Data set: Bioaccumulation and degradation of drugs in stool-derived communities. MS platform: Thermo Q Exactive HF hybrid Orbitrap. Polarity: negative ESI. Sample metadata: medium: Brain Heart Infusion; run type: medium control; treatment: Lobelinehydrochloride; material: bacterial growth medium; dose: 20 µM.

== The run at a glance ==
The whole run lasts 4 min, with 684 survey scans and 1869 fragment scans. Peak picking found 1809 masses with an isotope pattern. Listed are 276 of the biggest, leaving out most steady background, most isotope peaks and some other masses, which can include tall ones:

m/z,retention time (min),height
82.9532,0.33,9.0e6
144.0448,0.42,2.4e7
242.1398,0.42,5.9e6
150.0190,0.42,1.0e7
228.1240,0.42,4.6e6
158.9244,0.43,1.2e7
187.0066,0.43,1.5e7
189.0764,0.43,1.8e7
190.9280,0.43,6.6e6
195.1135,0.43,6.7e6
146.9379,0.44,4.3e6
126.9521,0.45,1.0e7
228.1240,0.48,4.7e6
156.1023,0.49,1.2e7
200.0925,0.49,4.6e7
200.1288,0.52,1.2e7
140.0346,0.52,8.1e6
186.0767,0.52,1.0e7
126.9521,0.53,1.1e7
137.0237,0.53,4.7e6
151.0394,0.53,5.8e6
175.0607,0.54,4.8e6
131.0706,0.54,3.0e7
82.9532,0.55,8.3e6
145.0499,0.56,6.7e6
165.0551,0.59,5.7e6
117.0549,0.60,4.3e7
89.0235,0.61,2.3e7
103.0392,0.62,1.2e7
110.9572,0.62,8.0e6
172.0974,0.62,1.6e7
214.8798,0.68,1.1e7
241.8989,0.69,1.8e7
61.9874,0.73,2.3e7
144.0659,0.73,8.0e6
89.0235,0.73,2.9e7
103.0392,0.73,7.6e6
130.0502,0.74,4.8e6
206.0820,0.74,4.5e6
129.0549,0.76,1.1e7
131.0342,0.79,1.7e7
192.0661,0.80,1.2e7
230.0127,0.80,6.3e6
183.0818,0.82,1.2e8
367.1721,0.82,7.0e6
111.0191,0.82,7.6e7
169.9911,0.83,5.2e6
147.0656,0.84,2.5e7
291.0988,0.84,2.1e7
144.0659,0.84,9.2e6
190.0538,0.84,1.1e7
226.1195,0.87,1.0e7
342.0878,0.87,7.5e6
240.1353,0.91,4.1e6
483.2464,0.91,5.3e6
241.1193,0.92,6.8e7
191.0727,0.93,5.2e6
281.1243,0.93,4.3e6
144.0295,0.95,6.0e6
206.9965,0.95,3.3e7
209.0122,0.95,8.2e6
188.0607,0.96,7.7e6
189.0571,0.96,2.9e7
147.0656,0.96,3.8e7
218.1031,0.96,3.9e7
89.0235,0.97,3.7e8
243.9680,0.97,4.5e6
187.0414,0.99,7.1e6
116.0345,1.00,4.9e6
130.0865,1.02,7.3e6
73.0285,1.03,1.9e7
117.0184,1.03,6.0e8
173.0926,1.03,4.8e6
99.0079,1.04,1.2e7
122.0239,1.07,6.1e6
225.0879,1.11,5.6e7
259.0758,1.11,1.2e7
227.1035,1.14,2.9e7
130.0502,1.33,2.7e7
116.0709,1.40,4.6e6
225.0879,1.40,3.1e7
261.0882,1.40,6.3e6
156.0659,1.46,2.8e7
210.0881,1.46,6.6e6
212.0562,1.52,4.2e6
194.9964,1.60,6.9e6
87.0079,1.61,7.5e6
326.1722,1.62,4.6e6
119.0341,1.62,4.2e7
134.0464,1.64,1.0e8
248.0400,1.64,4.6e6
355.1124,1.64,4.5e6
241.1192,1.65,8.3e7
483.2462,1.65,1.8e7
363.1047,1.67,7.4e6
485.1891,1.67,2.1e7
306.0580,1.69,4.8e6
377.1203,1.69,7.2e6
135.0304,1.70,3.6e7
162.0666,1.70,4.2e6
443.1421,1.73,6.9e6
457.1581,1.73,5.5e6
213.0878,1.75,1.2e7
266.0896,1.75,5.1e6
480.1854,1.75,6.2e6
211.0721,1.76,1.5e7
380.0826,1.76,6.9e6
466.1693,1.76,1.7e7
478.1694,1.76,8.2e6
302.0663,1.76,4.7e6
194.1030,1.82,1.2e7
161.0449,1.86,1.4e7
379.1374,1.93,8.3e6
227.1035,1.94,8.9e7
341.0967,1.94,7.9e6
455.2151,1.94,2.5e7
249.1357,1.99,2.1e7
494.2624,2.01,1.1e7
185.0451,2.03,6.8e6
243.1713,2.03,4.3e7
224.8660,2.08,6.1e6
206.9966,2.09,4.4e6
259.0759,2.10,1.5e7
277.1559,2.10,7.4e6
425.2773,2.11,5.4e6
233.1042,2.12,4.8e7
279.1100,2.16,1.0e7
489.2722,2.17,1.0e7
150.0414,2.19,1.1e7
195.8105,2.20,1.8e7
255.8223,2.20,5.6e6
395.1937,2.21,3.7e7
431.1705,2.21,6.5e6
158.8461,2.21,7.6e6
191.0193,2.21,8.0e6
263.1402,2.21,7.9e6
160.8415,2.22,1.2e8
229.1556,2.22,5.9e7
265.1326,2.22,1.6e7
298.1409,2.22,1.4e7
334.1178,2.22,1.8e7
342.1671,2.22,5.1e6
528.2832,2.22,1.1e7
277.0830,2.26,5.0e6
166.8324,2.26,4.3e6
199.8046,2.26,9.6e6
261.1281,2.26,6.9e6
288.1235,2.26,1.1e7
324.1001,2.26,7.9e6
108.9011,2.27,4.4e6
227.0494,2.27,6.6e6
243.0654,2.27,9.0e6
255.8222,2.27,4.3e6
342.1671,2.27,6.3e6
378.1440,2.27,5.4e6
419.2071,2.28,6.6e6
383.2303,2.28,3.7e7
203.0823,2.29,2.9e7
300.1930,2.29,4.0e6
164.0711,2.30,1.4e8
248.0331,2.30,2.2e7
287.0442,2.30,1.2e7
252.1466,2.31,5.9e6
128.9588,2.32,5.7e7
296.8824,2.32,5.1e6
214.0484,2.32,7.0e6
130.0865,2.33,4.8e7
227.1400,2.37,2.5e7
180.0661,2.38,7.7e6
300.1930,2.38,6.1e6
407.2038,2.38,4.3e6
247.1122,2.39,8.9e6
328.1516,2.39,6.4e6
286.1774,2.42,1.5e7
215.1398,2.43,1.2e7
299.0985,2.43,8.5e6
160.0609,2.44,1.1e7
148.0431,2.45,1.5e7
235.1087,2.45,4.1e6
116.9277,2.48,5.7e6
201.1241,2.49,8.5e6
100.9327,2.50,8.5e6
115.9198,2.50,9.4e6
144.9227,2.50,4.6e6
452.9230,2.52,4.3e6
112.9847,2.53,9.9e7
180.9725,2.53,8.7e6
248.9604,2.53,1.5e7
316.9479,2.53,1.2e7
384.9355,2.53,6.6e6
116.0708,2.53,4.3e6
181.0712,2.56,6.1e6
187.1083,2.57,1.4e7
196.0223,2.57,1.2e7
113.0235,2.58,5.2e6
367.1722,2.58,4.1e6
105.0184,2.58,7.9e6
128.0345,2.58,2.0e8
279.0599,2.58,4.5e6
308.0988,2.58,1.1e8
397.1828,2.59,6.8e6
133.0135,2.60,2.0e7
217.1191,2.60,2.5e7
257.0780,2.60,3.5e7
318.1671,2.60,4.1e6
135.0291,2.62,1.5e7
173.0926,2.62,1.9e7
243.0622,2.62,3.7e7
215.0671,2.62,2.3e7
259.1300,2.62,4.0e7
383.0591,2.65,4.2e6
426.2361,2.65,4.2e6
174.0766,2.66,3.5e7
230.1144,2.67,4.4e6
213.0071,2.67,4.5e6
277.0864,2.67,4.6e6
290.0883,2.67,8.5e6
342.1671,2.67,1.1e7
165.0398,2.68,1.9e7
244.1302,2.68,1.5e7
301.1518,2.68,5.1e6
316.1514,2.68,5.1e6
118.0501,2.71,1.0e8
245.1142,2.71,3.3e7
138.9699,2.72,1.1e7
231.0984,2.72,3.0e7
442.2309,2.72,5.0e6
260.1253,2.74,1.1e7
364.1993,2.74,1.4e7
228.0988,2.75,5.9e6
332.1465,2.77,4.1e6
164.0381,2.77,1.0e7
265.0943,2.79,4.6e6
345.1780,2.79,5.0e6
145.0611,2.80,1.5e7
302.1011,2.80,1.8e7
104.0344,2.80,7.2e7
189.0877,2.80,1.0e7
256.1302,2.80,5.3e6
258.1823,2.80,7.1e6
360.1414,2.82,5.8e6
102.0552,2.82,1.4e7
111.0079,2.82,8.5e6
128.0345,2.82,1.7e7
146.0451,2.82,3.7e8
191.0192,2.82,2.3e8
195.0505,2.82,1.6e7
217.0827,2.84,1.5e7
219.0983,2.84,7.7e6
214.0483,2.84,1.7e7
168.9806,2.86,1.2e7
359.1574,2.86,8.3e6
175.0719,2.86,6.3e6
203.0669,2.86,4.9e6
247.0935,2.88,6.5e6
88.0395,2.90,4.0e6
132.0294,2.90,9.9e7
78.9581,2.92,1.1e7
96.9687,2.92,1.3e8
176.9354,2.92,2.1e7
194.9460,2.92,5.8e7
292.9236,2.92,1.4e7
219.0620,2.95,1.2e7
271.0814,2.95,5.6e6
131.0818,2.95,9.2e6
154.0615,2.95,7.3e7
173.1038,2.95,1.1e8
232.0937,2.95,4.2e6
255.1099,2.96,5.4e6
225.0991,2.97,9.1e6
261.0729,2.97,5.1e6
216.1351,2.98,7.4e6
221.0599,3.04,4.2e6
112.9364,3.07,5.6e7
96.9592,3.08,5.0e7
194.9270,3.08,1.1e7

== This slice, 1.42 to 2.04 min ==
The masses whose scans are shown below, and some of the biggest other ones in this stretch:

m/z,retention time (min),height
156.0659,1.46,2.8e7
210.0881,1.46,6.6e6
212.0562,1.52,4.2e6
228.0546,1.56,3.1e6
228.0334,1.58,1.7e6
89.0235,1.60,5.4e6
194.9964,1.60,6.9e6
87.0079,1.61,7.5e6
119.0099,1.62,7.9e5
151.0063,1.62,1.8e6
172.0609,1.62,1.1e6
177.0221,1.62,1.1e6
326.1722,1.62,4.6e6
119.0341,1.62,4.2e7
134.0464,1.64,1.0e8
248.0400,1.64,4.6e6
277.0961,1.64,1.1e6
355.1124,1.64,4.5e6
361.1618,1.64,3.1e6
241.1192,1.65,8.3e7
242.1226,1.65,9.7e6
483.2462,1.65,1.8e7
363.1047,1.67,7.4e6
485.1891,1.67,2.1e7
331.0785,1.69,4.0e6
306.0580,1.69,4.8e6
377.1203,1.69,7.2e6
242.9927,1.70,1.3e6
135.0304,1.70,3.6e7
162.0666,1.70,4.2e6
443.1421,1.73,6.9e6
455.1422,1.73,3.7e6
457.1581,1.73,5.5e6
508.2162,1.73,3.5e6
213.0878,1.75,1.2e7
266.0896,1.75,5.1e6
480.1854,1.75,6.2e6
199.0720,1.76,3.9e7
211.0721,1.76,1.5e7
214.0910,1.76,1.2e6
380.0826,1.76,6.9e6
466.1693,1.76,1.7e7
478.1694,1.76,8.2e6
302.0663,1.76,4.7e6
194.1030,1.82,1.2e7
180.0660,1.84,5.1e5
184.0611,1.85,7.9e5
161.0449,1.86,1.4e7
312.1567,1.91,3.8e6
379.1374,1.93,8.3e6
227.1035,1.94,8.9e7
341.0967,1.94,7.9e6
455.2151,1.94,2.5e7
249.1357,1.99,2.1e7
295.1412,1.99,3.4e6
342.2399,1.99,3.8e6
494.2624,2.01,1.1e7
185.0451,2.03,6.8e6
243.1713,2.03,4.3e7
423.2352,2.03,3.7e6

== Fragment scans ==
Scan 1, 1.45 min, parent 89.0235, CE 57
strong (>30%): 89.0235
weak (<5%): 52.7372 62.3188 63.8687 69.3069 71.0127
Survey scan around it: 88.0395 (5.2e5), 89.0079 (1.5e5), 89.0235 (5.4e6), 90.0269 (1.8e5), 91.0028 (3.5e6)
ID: Ion formula C3H5O3-; adduct and structure open. A better scan would help confirm this.

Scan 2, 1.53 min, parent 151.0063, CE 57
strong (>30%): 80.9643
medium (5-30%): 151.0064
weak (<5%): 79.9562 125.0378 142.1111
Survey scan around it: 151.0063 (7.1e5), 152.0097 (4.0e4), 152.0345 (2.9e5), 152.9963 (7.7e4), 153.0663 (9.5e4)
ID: Likely formula C4H8O4S ([M-H]-, ion C4H7O4S-).
Peak formulas, by exact mass:
  151.0064 C4H7O4S- (precursor)
  80.9643 HO3S- (loss of C4H6O)
Possible structures for C4H8O4S [M-H]- (probability):
  0.10 3-oxobutane-1-sulfonic acid, CC(=O)CCS(=O)(=O)O
  0.07 C=C(CO)CS(=O)(=O)O (in silico)
  0.83 none of these

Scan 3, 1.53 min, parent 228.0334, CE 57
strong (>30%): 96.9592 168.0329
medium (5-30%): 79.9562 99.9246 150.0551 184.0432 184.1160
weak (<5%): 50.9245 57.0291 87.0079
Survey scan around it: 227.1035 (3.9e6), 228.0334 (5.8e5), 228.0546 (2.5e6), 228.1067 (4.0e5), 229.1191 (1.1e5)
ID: Ion formula C9H10NO4S-; adduct and structure open. A better scan would help confirm this. The spectrum may be mixed.

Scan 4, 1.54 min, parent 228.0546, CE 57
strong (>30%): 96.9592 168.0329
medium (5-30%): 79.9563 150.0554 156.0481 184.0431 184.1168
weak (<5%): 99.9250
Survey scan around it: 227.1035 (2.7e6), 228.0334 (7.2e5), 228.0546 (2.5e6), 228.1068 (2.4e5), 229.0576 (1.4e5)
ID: Likely formula C4H11NO4S ([M+CH3COO]-, ion C6H14NO6S-).
Peak formulas, by exact mass:
  168.0329 C4H10NO4S- (loss of C2H4O2)
  96.9592 HO4S- (loss of C6H13NO2)
Possible structures for C4H11NO4S [M+CH3COO]- (probability):
  0.10 [2-(dimethylamino)ethoxy]sulfonic acid, CN(C)CCOS(=O)(=O)O
  0.04 (2-amino-2-methylpropyl) hydrogen sulfate, CC(C)(N)COS(=O)(=O)O
  0.03 2-(ethylamino)ethyl hydrogen sulfate, CCNCCOS(=O)(=O)O
  0.83 none of these

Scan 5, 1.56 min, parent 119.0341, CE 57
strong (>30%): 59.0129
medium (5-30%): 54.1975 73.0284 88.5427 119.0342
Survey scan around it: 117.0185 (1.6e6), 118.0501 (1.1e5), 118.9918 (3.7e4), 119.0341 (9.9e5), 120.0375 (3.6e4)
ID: Ion formula C4H7O4-; adduct and structure open. A better scan would help confirm this.
Peak formulas, by exact mass:
  119.0342 C4H7O4- (precursor)
  73.0284 C3H5O2- (loss of CH2O2)
  59.0129 C2H3O2- (loss of C2H4O2)

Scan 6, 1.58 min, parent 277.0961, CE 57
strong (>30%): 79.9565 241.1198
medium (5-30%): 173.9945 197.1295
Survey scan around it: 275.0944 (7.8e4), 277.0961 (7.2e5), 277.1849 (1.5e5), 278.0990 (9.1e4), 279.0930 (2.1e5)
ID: Ion formula C11H18ClN2O4-; adduct and structure open. Another ion of the same compound would help confirm this.

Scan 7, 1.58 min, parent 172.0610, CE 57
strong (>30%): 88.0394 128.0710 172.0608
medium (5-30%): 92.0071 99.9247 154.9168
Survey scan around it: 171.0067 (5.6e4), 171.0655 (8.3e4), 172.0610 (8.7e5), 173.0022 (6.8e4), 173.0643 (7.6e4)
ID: Likely formula C7H11NO4 ([M-H]-, ion C7H10NO4-).
Peak formulas, by exact mass:
  172.0608 C7H10NO4- (precursor)
  128.0710 C6H10NO2- (loss of CO2)
  88.0394 C3H6NO2- (loss of C4H4O2)

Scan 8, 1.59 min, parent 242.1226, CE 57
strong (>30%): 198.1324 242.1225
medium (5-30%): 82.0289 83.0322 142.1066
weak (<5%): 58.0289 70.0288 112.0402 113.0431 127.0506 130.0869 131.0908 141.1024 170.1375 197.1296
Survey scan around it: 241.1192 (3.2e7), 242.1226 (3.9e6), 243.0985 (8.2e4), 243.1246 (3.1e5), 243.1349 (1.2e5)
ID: Ion formula probably C11H17N2O4-. The selected precursor is its M+1 isotope peak.

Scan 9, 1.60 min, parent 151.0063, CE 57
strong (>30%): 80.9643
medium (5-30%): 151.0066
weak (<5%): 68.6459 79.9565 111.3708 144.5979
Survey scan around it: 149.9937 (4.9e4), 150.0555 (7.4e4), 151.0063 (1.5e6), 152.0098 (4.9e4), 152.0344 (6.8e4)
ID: [M-H]- of C4H8O4S, probably 3-oxobutane-1-sulfonic acid, CC(=O)CCS(=O)(=O)O. Likely class: Organic sulfonic acids and derivatives.
Peak formulas, by exact mass:
  151.0066 C4H7O4S- (precursor)
  80.9643 HO3S- (loss of C4H6O)
Possible structures for C4H8O4S [M-H]- (probability):
  0.71 3-oxobutane-1-sulfonic acid, CC(=O)CCS(=O)(=O)O
  0.29 none of these

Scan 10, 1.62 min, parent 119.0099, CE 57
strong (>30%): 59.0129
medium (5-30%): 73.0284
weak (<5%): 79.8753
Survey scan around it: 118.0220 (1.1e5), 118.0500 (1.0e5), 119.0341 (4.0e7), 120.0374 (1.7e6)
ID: Ion formula probably C2H3N2O4-. A better scan would help confirm this. The spectrum may be mixed.

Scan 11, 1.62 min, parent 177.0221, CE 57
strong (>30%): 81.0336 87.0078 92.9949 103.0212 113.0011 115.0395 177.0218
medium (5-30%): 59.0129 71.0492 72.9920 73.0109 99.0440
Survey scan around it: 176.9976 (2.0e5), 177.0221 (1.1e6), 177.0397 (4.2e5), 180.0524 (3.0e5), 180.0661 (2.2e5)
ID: Ion formula probably C6H9O4S-.
Peak formulas, by exact mass:
  177.0218 C6H9O4S- (precursor)
  115.0395 C5H7O3- (loss of CH2OS)
  103.0212 C4H7OS- (loss of C2H2O3)
  99.0440 C5H7O2- (loss of CH2O2S)
  87.0078 C3H3O3- (loss of C3H6OS)
  81.0336 C5H5O- (loss of CH4O3S)
  73.0109 C3H5S- (loss of C3H4O4)
  72.9920 C2HO3- (loss of C4H8OS)
  71.0492 C4H7O- (loss of C2H2O3S)
  59.0129 C2H3O2- (loss of C4H6O2S)

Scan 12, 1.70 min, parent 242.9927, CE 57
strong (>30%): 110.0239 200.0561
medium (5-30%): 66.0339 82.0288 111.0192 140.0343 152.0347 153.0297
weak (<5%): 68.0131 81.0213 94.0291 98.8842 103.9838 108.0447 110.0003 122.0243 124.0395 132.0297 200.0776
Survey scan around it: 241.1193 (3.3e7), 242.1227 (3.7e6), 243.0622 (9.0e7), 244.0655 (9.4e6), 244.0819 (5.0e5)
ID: Not annotated. The spectrum may be mixed.

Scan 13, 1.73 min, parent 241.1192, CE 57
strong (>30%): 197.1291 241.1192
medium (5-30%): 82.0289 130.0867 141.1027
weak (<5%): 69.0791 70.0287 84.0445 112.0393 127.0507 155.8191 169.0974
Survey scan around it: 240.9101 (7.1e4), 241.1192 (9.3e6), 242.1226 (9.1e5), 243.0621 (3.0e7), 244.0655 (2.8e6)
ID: Appears at about the same time as scan 6, and together they fit one molecule, C11H18N2O4, as [M+Cl]- there and [M-H]- here. The ion is then C11H17N2O4-.
Peak formulas, by exact mass:
  241.1192 C11H17N2O4- (precursor)
  197.1291 C10H17N2O2- (loss of CO2)
  141.1027 C7H13N2O- (loss of C4H4O3)
  130.0867 C6H12NO2- (loss of C5H5NO2)
  127.0507 C5H7N2O2- (loss of C6H10O2)
  112.0393 C5H6NO2- (loss of C6H11NO2)
  84.0445 C4H6NO- (loss of C7H11NO3)
  82.0289 C4H4NO- (loss of C7H13NO3)
  70.0287 C3H4NO- (loss of C8H13NO3)
Possible structures for C11H18N2O4 [M-H]- (probability):
  0.41 Pyroglutamylleucine, CC(C)CC(NC(=O)C1CCC(=O)N1)C(=O)O
  0.28 PyroglutamylIsoleucine, CCC(C)C(NC(=O)C1CCC(=O)N1)C(=O)O
  0.05 2-[(5-oxopyrrolidine-2-carbonyl)amino]hexanoic acid, CCCCC(NC(=O)C1CCC(=O)N1)C(=O)O
  0.26 none of these

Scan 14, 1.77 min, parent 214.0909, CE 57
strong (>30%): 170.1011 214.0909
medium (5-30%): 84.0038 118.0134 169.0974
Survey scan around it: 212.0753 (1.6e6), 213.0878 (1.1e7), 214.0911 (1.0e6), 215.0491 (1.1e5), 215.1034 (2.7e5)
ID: Ion formula C9H13N2O4-; adduct and structure open. The selected precursor is its M+1 isotope peak.

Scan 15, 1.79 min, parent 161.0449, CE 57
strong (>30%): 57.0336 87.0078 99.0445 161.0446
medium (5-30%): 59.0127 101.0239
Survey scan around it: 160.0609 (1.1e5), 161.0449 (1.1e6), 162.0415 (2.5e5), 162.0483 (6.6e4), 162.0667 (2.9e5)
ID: Ion formula C6H9O5-; adduct and structure open.
Peak formulas, by exact mass:
  161.0446 C6H9O5- (precursor)
  101.0239 C4H5O3- (loss of C2H4O2)
  99.0445 C5H7O2- (loss of CH2O3)
  87.0078 C3H3O3- (loss of C3H6O2)
  59.0127 C2H3O2- (loss of C4H6O3)
  57.0336 C3H5O- (loss of C3H4O4)

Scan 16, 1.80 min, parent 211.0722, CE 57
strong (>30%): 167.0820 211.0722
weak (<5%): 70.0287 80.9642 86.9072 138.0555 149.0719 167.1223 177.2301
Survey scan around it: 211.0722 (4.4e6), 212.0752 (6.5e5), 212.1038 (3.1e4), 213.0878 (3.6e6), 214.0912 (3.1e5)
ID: Ion formula C9H11N2O4-; adduct and structure open.
Peak formulas, by exact mass:
  211.0722 C9H11N2O4- (precursor)
  167.0820 C8H11N2O2- (loss of CO2)
  149.0719 C8H9N2O- (loss of CH2O3)

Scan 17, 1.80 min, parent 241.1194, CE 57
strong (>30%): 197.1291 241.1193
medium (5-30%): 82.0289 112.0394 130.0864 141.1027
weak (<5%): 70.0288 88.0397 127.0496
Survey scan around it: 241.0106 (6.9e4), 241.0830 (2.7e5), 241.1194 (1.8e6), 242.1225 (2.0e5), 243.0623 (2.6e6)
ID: This mass peaks at the same time as that of scan 6, and together they fit one molecule, C11H18N2O4, as [M+Cl]- there and [M-H]- here. So this ion is probably C11H17N2O4-.
Peak formulas, by exact mass:
  241.1193 C11H17N2O4- (precursor)
  197.1291 C10H17N2O2- (loss of CO2)
  141.1027 C7H13N2O- (loss of C4H4O3)
  130.0864 C6H12NO2- (loss of C5H5NO2)
  127.0496 C5H7N2O2- (loss of C6H10O2)
  112.0394 C5H6NO2- (loss of C6H11NO2)
  88.0397 C3H6NO2- (loss of C8H11NO2)
  82.0289 C4H4NO- (loss of C7H13NO3)
  70.0288 C3H4NO- (loss of C8H13NO3)
Possible structures for C11H18N2O4 [M-H]- (probability):
  0.41 Pyroglutamylleucine, CC(C)CC(NC(=O)C1CCC(=O)N1)C(=O)O
  0.28 PyroglutamylIsoleucine, CCC(C)C(NC(=O)C1CCC(=O)N1)C(=O)O
  0.05 2-[(5-oxopyrrolidine-2-carbonyl)amino]hexanoic acid, CCCCC(NC(=O)C1CCC(=O)N1)C(=O)O
  0.26 none of these

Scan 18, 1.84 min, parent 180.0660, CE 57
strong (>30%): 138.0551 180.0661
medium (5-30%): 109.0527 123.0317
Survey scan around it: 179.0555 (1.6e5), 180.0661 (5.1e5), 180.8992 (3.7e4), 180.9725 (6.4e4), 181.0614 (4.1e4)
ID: Likely formula C9H11NO3 ([M-H]-, ion C9H10NO3-).
Peak formulas, by exact mass:
  180.0661 C9H10NO3- (precursor)
  138.0551 C7H8NO2- (loss of C2H2O)

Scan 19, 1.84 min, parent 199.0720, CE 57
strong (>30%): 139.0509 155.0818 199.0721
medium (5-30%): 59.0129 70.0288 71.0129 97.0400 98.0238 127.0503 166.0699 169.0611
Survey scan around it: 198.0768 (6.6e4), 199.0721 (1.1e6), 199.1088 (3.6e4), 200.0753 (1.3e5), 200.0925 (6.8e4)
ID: Ion formula C8H11N2O4-; adduct and structure open.
Peak formulas, by exact mass:
  199.0721 C8H11N2O4- (precursor)
  169.0611 C7H9N2O3- (loss of CH2O)
  155.0818 C7H11N2O2- (loss of CO2)
  139.0509 C6H7N2O2- (loss of C2H4O2)
  127.0503 C5H7N2O2- (loss of C3H4O2)
  98.0238 C4H4NO2- (loss of C4H7NO2)
  97.0400 C4H5N2O- (loss of C4H6O3)
  71.0129 C3H3O2- (loss of C5H8N2O2)
  70.0288 C3H4NO- (loss of C5H7NO3)
  59.0129 C2H3O2- (loss of C6H8N2O2)

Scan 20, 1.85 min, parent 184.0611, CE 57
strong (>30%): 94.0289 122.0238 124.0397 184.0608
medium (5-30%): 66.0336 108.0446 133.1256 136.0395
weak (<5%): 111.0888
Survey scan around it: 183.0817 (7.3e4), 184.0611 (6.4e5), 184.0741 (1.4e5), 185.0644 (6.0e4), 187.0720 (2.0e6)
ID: Ion formula C8H10NO4-; adduct and structure open.
Peak formulas, by exact mass:
  184.0608 C8H10NO4- (precursor)
  136.0395 C7H6NO2- (loss of CH4O2)
  124.0397 C6H6NO2- (loss of C2H4O2)
  122.0238 C6H4NO2- (loss of C2H6O2)
  108.0446 C6H6NO- (loss of C2H4O3)
  94.0289 C5H4NO- (loss of C3H6O3)
  66.0336 C4H4N- (loss of C4H6O4)

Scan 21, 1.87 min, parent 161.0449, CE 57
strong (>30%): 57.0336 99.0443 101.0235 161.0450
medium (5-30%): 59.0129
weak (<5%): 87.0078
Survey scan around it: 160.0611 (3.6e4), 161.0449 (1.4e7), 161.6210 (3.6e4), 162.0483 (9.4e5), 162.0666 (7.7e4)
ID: Ion formula C6H9O5-; adduct and structure open. Likely class: Fatty Acyls.
Peak formulas, by exact mass:
  161.0450 C6H9O5- (precursor)
  101.0235 C4H5O3- (loss of C2H4O2)
  99.0443 C5H7O2- (loss of CH2O3)
  59.0129 C2H3O2- (loss of C4H6O3)
  57.0336 C3H5O- (loss of C3H4O4)

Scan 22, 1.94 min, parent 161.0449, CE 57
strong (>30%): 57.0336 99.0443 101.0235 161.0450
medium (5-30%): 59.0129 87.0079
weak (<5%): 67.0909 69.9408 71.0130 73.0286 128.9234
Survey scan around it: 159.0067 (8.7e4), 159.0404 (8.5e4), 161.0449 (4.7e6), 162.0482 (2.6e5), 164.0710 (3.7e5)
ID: Ion formula C6H9O5-; adduct and structure open. Likely class: Fatty Acyls.
Peak formulas, by exact mass:
  161.0450 C6H9O5- (precursor)
  101.0235 C4H5O3- (loss of C2H4O2)
  99.0443 C5H7O2- (loss of CH2O3)
  87.0079 C3H3O3- (loss of C3H6O2)
  59.0129 C2H3O2- (loss of C4H6O3)
  57.0336 C3H5O- (loss of C3H4O4)

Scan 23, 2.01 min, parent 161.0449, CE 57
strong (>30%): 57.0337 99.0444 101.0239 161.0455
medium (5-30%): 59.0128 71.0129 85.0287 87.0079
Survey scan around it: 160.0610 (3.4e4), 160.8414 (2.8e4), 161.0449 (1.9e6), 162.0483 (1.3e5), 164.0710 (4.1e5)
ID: Ion formula C6H9O5-; adduct and structure open.
Peak formulas, by exact mass:
  161.0455 C6H9O5- (precursor)
  101.0239 C4H5O3- (loss of C2H4O2)
  99.0444 C5H7O2- (loss of CH2O3)
  87.0079 C3H3O3- (loss of C3H6O2)
  85.0287 C4H5O2- (loss of C2H4O3)
  71.0129 C3H3O2- (loss of C3H6O3)
  59.0128 C2H3O2- (loss of C4H6O3)
  57.0337 C3H5O- (loss of C3H4O4)

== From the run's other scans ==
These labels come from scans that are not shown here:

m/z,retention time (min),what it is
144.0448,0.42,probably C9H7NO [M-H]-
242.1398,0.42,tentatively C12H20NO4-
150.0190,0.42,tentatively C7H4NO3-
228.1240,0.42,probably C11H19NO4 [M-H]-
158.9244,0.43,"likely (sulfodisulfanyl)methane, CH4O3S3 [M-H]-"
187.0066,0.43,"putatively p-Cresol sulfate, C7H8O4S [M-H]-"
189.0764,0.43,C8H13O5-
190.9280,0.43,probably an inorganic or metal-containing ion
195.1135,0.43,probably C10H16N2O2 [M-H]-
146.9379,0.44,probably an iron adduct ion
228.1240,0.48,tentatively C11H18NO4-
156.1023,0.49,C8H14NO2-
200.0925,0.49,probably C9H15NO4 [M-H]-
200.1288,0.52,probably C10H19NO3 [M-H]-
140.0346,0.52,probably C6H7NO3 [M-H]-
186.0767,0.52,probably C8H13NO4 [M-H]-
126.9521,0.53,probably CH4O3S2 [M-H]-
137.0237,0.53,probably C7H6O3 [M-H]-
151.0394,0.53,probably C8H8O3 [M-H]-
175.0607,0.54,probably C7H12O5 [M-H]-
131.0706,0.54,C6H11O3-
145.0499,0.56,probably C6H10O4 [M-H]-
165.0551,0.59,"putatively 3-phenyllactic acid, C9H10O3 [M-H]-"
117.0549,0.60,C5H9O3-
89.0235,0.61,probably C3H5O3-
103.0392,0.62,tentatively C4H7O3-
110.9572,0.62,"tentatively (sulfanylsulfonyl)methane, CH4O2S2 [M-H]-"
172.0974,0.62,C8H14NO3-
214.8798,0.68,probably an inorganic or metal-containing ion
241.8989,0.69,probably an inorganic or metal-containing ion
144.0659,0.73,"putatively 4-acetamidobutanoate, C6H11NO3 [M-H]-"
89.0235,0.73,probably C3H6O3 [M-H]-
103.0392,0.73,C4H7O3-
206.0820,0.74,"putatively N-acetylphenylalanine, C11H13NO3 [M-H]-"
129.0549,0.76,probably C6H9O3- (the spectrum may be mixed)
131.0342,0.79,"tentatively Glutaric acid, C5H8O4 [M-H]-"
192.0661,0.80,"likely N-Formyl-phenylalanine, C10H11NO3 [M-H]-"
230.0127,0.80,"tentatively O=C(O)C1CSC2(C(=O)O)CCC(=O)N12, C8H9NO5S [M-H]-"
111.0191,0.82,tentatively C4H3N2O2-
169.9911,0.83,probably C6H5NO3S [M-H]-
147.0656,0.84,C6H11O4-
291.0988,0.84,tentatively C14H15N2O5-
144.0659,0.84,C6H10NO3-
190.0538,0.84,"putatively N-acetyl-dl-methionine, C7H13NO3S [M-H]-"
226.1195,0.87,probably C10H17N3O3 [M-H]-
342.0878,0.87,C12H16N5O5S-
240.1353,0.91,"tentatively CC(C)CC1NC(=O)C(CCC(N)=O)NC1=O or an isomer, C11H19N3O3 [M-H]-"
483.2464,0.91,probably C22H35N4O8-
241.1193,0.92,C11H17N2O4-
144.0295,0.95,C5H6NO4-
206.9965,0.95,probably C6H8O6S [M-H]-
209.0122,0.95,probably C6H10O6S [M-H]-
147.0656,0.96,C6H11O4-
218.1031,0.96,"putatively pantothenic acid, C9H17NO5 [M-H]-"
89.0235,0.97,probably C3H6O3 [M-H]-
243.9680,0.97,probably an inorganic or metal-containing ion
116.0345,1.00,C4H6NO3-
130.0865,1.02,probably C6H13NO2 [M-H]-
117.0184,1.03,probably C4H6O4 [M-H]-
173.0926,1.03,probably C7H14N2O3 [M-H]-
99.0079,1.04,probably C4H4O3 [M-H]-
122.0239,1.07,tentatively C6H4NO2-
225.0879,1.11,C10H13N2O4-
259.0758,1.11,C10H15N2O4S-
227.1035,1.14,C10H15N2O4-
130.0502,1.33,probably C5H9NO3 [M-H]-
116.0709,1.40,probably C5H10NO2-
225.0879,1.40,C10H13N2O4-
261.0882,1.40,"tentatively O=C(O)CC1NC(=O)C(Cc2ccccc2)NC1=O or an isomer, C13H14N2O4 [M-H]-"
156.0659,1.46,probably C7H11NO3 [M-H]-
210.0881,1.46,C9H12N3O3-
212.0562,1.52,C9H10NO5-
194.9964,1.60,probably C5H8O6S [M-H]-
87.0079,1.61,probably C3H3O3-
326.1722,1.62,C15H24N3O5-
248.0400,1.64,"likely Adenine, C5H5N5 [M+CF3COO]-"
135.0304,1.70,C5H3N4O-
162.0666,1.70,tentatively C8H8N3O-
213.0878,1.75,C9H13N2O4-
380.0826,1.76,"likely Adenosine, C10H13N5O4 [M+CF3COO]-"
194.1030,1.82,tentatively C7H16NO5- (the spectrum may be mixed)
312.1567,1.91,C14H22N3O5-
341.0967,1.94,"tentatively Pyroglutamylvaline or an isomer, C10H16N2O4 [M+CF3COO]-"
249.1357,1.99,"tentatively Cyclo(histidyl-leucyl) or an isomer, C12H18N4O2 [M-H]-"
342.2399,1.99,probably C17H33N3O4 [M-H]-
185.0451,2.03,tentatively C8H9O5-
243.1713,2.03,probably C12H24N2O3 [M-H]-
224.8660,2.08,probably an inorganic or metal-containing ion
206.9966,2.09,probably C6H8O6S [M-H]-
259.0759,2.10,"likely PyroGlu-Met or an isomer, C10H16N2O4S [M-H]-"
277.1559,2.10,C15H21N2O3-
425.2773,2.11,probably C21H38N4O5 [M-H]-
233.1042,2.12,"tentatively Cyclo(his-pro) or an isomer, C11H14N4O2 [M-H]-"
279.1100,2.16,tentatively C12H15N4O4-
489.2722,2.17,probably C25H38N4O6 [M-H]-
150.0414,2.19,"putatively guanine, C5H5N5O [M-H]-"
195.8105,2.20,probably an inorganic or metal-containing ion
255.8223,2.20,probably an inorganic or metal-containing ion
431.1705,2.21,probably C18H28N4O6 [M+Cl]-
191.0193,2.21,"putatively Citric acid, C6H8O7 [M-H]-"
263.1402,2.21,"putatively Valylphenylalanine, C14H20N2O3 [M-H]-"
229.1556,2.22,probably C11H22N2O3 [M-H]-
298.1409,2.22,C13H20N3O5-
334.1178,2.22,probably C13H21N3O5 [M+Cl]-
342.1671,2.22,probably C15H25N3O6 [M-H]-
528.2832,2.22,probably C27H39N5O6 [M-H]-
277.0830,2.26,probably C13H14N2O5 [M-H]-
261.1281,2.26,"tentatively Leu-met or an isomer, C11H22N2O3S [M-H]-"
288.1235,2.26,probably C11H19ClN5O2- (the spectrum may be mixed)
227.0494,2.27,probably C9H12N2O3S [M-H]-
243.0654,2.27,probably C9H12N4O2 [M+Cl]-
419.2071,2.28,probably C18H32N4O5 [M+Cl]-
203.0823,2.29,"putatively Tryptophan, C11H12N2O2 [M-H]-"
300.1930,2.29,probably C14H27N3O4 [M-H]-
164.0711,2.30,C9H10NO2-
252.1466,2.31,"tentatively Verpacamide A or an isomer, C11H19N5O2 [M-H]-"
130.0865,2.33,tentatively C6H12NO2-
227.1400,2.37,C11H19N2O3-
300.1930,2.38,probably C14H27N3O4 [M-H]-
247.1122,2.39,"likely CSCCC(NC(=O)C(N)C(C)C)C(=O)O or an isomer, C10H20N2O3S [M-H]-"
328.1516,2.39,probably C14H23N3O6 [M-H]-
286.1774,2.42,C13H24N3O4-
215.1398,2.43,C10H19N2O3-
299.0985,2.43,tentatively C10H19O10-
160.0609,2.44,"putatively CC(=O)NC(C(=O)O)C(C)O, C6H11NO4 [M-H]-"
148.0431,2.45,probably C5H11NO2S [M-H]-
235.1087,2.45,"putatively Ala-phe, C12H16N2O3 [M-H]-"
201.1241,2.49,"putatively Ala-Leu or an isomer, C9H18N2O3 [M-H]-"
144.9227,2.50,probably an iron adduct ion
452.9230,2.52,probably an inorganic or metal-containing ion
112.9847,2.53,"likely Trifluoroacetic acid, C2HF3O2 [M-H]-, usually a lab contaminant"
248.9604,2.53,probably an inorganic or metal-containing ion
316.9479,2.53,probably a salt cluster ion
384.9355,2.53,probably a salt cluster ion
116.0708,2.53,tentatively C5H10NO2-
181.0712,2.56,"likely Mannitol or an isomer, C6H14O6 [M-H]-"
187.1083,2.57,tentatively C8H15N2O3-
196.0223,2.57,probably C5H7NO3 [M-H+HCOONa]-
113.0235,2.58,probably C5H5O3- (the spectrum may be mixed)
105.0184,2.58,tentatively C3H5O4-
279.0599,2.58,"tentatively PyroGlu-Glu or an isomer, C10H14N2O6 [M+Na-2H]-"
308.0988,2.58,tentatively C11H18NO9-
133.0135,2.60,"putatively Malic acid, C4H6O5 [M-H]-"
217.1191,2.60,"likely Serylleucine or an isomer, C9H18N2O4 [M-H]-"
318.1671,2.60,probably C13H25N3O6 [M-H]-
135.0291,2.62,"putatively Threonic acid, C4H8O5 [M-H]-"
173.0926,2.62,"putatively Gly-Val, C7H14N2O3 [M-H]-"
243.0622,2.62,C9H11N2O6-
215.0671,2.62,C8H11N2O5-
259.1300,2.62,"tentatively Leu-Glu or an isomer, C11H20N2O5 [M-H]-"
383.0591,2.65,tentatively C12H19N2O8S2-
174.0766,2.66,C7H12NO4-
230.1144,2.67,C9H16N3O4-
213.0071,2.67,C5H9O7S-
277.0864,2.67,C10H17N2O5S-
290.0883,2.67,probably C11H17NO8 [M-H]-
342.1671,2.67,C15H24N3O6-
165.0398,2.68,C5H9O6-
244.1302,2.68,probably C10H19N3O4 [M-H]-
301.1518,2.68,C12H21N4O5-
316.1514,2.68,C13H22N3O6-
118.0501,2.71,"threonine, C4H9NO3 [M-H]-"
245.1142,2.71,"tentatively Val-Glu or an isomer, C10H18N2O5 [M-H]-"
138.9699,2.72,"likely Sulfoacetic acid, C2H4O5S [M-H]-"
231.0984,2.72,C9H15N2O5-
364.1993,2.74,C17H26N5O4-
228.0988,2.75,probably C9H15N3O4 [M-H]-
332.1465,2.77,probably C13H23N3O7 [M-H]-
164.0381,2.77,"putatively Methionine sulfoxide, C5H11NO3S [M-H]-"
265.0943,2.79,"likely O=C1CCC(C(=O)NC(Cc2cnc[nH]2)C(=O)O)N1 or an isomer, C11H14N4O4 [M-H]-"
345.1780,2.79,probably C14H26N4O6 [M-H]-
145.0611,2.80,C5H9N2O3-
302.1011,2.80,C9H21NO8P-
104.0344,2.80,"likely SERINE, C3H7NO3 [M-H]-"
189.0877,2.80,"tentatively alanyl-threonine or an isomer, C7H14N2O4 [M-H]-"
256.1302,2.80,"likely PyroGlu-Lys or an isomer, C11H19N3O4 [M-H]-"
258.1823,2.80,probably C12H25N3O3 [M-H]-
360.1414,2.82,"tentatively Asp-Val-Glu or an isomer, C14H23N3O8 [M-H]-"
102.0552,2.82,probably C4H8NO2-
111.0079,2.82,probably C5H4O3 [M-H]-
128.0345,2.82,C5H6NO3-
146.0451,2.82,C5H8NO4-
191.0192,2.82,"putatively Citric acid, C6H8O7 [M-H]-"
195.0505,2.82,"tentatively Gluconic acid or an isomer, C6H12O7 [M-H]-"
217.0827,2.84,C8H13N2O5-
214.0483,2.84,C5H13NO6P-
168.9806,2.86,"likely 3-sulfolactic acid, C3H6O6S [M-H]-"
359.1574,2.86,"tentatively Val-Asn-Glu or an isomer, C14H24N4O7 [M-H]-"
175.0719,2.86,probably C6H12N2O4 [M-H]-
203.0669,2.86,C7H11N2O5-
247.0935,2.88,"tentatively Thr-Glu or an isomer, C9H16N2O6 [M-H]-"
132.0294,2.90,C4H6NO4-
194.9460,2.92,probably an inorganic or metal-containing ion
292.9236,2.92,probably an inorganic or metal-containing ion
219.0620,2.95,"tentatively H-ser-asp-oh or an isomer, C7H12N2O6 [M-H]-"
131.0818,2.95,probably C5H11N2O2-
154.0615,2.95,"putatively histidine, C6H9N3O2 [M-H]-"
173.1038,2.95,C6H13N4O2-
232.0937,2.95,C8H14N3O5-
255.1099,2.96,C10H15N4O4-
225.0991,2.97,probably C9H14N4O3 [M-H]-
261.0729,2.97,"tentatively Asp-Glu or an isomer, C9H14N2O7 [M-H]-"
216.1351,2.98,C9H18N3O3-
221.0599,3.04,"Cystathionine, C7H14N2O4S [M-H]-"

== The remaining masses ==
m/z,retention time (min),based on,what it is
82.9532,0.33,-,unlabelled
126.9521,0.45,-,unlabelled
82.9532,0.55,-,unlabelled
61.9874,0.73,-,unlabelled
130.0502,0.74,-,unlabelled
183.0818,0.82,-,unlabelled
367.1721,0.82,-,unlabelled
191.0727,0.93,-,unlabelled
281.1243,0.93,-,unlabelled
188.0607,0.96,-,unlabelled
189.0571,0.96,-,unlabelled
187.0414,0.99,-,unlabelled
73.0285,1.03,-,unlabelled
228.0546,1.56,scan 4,probably C4H11NO4S [M+CH3COO]-
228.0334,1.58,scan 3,probably C9H10NO4S- (the spectrum may be mixed)
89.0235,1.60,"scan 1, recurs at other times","probably C3H5O3- (perhaps background, or a peak's tail)"
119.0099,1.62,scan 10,tentatively C2H3N2O4- (the spectrum may be mixed)
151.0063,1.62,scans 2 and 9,"likely 3-oxobutane-1-sulfonic acid, C4H8O4S [M-H]-"
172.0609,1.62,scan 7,probably C7H11NO4 [M-H]-
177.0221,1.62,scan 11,tentatively C6H9O4S-
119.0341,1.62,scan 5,probably C4H7O4-
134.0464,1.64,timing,probably [M-H]- of the molecule that gives 248.0400 (likely Adenine)
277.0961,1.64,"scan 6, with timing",probably [M+Cl]- of the molecule that gives 241.1192 (C11H18N2O4)
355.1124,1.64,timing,probably [M+CF3COO]- of the molecule that gives 241.1192 (C11H18N2O4)
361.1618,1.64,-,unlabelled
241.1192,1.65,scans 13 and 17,probably C11H18N2O4 [M-H]-
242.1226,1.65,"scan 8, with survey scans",probably an isotope peak of 241.1192
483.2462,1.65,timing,probably [2M-H]- of the molecule that gives 241.1192 (C11H18N2O4)
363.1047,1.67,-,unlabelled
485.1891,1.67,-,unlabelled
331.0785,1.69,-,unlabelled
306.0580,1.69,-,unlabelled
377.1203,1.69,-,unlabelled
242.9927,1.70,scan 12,unlabelled
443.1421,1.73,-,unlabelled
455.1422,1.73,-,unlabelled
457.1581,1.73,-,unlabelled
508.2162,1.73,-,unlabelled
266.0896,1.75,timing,probably [M-H]- of the molecule that gives 380.0826 (likely Adenosine)
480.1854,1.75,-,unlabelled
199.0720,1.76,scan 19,C8H11N2O4-
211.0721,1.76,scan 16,C9H11N2O4-
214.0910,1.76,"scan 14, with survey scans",probably an isotope peak of 213.0878
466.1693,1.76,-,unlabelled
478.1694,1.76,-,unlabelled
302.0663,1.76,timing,probably [M+Cl]- of the molecule that gives 380.0826 (likely Adenosine)
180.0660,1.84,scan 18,probably C9H11NO3 [M-H]-
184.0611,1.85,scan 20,C8H10NO4-
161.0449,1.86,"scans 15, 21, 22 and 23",C6H9O5-
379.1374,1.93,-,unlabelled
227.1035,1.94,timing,probably [M-H]- of the molecule that gives 341.0967 (tentatively Pyroglutamylvaline or an isomer)
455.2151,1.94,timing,probably [2M-H]- of the molecule that gives 341.0967 (tentatively Pyroglutamylvaline or an isomer)
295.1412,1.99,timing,probably [M+HCOO]- of the molecule that gives 249.1357 (tentatively Cyclo(histidyl-leucyl) or an isomer)
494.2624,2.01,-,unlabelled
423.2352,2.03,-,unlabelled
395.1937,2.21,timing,probably [M-H]- of the molecule that gives 431.1705 (C18H28N4O6)
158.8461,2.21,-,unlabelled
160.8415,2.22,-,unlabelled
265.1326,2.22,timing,probably [M+Cl]- of the molecule that gives 229.1556 (C11H22N2O3)
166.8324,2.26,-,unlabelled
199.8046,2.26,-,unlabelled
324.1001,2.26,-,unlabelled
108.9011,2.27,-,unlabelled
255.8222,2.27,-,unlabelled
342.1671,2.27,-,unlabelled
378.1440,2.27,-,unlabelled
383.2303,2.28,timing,probably [M-H]- of the molecule that gives 419.2071 (C18H32N4O5)
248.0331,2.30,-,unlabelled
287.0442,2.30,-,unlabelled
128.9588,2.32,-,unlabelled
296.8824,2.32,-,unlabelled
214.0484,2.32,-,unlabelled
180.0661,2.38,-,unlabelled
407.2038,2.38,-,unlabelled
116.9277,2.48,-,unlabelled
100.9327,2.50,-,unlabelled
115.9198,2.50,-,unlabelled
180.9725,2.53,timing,"probably [M-H+HCOONa]- of the molecule that gives 112.9847 (likely Trifluoroacetic acid), usually a lab contaminant"
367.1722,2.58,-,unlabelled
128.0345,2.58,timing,probably [M-H]- of the molecule that gives 196.0223 (C5H7NO3)
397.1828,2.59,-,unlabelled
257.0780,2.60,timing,probably [M-H]- of the molecule that gives 279.0599 (tentatively PyroGlu-Glu or an isomer)
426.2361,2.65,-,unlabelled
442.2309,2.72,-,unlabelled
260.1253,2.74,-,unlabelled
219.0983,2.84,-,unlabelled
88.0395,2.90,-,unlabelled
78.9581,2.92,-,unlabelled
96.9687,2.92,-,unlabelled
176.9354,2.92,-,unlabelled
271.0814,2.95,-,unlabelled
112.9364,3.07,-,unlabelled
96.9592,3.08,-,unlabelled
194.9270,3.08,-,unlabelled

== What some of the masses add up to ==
- At 1.64 min, 2 masses probably come from one molecule, likely Adenine (C5H5N5): 248.0400 [M+CF3COO]- and 134.0464 [M-H]-.
- At 1.65 min, 4 masses probably come from one molecule, C11H18N2O4: 241.1192 [M-H]-, 277.0961 [M+Cl]-, 355.1124 [M+CF3COO]- and 483.2462 [2M-H]-.
- At 1.76 min, 3 masses probably come from one molecule, likely Adenosine (C10H13N5O4): 380.0826 [M+CF3COO]-, 266.0896 [M-H]- and 302.0663 [M+Cl]-.
- At 1.94 min, 3 masses probably come from one molecule, tentatively Pyroglutamylvaline or an isomer (C10H16N2O4): 341.0967 [M+CF3COO]-, 227.1035 [M-H]- and 455.2151 [2M-H]-.
- At 1.99 min, 2 masses probably come from one molecule, tentatively Cyclo(histidyl-leucyl) or an isomer (C12H18N4O2): 249.1357 [M-H]- and 295.1412 [M+HCOO]-.
- At 2.21 min, 2 masses probably come from one molecule, C18H28N4O6: 431.1705 [M+Cl]- and 395.1937 [M-H]-.
- At 2.22 min, 2 masses probably come from one molecule, C11H22N2O3: 229.1556 [M-H]- and 265.1326 [M+Cl]-.
- At 2.28 min, 2 masses probably come from one molecule, C18H32N4O5: 419.2071 [M+Cl]- and 383.2303 [M-H]-.
- At 2.53 min, 2 masses probably come from one molecule, likely Trifluoroacetic acid (C2HF3O2), usually a lab contaminant: 112.9847 [M-H]- and 180.9725 [M-H+HCOONa]-.
- At 2.57 min, 2 masses probably come from one molecule, C5H7NO3: 196.0223 [M-H+HCOONa]- and 128.0345 [M-H]-.
- At 2.58 min, 2 masses probably come from one molecule, tentatively PyroGlu-Glu or an isomer (C10H14N2O6): 279.0599 [M+Na-2H]- and 257.0780 [M-H]-.